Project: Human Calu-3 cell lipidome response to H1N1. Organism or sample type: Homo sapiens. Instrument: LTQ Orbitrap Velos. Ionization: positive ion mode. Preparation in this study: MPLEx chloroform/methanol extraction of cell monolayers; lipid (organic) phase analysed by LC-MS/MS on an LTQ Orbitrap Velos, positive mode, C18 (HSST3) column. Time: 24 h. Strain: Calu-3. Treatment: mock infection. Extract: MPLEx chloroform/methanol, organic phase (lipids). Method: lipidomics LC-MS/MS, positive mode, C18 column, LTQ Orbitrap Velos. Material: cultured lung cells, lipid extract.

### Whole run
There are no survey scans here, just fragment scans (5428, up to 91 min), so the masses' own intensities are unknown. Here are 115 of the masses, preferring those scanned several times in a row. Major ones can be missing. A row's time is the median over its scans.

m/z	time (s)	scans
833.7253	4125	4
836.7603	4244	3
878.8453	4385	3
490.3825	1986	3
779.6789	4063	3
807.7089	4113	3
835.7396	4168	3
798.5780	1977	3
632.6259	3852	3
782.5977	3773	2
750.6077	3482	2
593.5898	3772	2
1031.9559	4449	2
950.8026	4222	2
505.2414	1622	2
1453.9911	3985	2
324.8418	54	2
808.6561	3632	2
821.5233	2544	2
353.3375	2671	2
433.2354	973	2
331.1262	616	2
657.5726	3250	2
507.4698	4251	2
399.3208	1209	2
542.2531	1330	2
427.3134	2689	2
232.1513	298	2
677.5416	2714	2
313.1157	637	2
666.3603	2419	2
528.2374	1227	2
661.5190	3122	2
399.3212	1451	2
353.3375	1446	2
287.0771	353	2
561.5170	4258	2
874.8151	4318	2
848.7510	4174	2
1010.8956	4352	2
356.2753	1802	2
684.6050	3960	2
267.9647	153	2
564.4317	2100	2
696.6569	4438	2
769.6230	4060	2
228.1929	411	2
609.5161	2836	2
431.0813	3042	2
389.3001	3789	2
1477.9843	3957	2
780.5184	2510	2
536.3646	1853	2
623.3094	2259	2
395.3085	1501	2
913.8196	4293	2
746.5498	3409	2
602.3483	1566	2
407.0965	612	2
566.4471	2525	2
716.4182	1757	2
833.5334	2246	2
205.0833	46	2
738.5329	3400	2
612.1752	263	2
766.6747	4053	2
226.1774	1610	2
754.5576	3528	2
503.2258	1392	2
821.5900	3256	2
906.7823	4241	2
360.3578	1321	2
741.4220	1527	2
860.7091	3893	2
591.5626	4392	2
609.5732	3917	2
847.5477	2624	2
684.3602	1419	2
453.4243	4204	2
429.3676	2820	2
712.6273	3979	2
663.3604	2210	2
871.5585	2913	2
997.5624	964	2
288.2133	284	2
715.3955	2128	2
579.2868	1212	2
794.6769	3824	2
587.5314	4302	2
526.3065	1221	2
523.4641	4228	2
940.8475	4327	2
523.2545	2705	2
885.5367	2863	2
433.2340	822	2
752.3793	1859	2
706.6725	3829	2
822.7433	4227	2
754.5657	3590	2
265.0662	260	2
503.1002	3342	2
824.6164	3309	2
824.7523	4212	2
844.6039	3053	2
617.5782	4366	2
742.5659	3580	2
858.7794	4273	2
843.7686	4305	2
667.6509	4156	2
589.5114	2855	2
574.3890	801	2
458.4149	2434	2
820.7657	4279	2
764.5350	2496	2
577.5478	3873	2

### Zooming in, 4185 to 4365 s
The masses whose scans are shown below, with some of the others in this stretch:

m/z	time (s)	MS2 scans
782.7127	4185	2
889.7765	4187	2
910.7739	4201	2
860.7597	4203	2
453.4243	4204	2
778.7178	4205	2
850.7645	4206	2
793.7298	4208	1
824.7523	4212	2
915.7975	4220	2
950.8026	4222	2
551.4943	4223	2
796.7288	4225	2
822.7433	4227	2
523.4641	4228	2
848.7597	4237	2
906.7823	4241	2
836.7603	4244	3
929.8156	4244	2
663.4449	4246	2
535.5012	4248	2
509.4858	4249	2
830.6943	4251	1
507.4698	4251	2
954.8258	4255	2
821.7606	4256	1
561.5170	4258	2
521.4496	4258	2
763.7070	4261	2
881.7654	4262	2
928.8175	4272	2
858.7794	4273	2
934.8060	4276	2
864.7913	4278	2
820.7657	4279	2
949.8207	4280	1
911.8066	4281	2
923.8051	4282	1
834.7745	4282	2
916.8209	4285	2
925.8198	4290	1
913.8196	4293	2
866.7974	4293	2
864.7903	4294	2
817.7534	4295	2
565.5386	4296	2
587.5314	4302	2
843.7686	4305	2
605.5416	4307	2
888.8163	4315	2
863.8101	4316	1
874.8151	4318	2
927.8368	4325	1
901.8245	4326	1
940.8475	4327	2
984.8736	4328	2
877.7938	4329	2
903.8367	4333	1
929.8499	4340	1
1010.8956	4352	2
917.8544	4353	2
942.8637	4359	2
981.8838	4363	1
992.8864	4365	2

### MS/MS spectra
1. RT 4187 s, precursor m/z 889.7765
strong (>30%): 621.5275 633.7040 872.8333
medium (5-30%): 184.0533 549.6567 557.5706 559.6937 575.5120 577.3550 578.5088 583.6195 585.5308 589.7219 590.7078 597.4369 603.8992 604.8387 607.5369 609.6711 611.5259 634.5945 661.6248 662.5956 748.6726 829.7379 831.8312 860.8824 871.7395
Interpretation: Best ion formula, uncertain: C51H106N2O7P+. A better scan would help confirm this.

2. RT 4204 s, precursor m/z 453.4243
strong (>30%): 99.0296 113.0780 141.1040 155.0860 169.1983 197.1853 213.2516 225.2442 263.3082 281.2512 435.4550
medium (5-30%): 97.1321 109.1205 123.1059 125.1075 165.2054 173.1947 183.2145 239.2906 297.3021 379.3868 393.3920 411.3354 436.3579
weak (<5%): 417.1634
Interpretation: Fragments with one fitting formula: 155.0860 C12H11+, 125.1075 C7H13N2+.

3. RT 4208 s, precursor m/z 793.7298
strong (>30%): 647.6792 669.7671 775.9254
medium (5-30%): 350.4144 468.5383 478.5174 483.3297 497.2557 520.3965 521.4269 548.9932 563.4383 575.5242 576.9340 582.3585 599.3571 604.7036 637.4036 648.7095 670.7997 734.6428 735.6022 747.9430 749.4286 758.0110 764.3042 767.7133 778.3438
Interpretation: Best ion formula, uncertain: C50H97O6+. A better scan would help confirm this.

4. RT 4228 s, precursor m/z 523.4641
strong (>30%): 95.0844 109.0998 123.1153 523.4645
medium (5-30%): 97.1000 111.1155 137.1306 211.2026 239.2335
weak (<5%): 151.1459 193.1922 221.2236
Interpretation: Best ion formula, uncertain: C33H61O4+. The selected precursor is its M+2 isotope peak.

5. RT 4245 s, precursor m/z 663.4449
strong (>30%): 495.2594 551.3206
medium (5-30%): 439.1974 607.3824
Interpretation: Neutral losses: C4H8 to 607.3824. Formula candidates: C38H63O9+, score 0.31.

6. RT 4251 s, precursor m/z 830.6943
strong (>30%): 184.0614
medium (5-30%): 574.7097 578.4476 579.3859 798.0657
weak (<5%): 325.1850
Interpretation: Best ion formula, uncertain: C48H97NO7P+. A better scan would help confirm this.
Annotated peaks: m/z 184.0614 C8H10NO4+

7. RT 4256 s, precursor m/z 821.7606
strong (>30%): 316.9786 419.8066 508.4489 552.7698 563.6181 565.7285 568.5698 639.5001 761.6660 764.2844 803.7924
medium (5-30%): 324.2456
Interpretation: Best ion formula, uncertain: C52H101O6+. A better scan would help confirm this.

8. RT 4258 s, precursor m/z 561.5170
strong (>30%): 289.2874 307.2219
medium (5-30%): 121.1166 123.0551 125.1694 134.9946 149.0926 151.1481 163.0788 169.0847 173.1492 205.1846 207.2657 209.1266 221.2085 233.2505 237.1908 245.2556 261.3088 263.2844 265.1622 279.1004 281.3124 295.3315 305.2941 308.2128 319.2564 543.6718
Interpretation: Fragments with one fitting formula: 151.1481 C11H19+. Formula candidates: C32H69N2O5+, score 0.11.

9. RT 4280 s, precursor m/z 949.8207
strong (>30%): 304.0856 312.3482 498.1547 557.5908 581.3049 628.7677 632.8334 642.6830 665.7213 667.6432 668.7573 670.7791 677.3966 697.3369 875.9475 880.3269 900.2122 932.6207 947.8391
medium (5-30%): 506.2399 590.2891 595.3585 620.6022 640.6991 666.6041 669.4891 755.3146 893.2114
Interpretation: Best ion formula, uncertain: C62H109O6+. A better scan would help confirm this.

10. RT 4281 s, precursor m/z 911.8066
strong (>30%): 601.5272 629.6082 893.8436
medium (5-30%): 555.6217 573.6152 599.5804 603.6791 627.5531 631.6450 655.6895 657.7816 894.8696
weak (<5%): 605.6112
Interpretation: Ion C59H107O6+, likely [M+H]+ of C59H106O6; structure open.

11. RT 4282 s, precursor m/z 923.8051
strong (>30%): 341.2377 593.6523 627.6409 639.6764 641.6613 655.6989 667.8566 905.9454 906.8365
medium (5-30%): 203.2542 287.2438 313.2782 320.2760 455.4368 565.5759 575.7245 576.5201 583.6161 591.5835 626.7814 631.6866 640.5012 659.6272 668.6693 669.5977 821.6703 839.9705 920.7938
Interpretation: Best ion formula, uncertain: C60H107O6+. A better scan would help confirm this.

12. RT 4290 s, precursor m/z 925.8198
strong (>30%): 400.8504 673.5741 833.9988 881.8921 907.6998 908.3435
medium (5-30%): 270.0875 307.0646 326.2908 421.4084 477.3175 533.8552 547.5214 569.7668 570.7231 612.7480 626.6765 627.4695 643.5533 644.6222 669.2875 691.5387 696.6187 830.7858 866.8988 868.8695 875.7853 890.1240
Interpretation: Best ion formula, uncertain: C60H109O6+. A better scan would help confirm this.

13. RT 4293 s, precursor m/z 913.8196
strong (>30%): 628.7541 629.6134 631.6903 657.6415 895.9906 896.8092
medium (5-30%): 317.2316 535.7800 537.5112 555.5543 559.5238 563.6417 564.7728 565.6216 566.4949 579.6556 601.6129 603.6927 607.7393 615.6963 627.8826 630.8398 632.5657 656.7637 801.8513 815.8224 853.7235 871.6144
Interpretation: Best ion formula, uncertain: C54H109N2O8+. A better scan would help confirm this.

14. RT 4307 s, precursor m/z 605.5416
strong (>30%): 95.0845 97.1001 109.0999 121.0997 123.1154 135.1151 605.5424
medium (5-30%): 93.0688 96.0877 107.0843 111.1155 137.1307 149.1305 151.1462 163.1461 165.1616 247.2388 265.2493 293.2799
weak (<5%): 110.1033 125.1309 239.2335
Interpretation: Best ion formula, uncertain: C39H71O4+. The selected precursor is its M+2 isotope peak.

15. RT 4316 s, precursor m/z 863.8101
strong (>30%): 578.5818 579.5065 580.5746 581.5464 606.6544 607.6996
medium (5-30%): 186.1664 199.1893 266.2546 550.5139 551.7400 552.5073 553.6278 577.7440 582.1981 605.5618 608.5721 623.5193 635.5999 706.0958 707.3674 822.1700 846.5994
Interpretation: Best ion formula, uncertain: C55H107O6+. A better scan would help confirm this.

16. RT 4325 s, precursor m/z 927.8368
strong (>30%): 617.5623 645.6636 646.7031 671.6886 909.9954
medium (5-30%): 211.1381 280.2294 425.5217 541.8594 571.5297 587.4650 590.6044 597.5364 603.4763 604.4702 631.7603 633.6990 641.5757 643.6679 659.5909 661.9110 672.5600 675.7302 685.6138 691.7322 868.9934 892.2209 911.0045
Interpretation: Best ion formula, uncertain: C60H111O6+. Some main peaks are unassigned, so the spectrum may be mixed.

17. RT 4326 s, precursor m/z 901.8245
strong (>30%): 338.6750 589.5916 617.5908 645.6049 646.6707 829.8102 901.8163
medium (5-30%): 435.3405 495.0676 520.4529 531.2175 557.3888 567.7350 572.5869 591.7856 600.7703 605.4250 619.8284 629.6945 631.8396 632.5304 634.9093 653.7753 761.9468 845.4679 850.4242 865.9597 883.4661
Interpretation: Best ion formula, uncertain: C58H109O6+. A better scan would help confirm this.

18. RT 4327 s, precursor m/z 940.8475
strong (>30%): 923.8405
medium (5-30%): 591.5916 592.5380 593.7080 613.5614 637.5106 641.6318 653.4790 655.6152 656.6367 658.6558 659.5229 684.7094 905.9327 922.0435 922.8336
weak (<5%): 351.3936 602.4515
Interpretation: A weak lead: Cer 64:10;O2, C64H109NO3, [M+H]+.
Annotated peaks: m/z 655.6152 C48H79+ | m/z 656.6367 C44H82NO2+ | m/z 922.8336 C64H108NO2+ (loss of H2O) | m/z 923.8405 C64H109NO2+•

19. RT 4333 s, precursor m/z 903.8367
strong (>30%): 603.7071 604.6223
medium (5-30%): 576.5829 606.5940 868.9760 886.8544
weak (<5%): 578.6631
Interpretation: Best ion formula, uncertain: C58H111O6+. A better scan would help confirm this. Some main peaks are unassigned, so the spectrum may be mixed.

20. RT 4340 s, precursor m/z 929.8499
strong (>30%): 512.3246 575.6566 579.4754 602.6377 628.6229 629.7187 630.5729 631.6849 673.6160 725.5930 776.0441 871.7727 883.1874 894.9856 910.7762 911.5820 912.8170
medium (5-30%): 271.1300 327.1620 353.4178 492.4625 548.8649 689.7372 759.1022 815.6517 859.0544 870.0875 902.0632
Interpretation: Best ion formula, uncertain: C60H113O6+. A better scan would help confirm this.

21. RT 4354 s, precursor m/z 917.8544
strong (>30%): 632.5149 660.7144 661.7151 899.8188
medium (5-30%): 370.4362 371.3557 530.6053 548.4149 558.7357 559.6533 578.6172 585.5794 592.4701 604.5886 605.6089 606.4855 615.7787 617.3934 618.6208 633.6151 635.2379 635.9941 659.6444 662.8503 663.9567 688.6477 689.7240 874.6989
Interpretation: Best ion formula, uncertain: C59H113O6+. A better scan would help confirm this.

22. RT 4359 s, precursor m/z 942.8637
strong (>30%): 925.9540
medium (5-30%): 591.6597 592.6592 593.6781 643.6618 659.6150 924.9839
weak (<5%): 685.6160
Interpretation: Best ion formula, uncertain: C57H114NO8+. The selected precursor is its M+2 isotope peak.

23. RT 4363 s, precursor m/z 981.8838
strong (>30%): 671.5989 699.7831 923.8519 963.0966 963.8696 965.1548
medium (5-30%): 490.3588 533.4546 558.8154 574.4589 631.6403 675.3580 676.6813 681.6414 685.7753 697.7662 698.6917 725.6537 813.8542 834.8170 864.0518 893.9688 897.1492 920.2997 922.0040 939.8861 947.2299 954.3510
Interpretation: Best ion formula, uncertain: C64H117O6+.

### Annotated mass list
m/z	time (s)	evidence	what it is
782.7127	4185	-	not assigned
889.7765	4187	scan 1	tentatively C51H106N2O7P+
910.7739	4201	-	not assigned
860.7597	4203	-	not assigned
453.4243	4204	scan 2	not assigned
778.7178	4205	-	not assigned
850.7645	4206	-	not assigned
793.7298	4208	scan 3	tentatively C50H97O6+
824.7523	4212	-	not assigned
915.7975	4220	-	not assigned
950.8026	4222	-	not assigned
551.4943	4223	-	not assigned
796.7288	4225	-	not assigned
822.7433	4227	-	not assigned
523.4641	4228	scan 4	perhaps an isotope peak of C33H61O4+
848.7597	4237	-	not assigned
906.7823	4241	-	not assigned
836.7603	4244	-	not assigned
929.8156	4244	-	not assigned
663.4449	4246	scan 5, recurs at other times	not assigned (perhaps background, or a peak's tail)
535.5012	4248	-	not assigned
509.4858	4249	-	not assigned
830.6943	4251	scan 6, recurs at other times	tentatively C48H97NO7P+ (perhaps background, or a peak's tail)
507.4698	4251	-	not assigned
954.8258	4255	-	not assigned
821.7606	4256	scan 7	tentatively C52H101O6+
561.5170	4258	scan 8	not assigned
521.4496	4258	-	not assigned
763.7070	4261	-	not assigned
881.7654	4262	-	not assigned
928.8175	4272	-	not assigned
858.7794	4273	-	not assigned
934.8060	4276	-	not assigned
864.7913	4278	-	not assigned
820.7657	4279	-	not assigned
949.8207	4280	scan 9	tentatively C62H109O6+
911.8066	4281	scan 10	probably C59H106O6 [M+H]+
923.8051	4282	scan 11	tentatively C60H107O6+
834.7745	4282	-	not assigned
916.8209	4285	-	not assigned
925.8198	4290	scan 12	tentatively C60H109O6+
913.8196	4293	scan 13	tentatively C54H109N2O8+
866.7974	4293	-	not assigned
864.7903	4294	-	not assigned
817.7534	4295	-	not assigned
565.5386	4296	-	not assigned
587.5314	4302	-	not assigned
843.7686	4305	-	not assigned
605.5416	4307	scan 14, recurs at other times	perhaps an isotope peak of C39H71O4+ (perhaps background, or a peak's tail)
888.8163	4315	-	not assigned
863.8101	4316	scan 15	tentatively C55H107O6+
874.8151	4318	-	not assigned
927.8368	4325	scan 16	tentatively C60H111O6+ (the spectrum may be mixed)
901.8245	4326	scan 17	tentatively C58H109O6+
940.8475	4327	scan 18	tentatively Cer 64:10;O2, C64H109NO3 [M+H]+
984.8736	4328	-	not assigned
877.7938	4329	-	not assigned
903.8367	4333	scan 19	tentatively C58H111O6+ (the spectrum may be mixed)
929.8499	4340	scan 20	tentatively C60H113O6+
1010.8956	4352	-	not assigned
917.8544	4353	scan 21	tentatively C59H113O6+
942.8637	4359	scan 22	perhaps an isotope peak of C57H114NO8+
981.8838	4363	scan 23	tentatively C64H117O6+
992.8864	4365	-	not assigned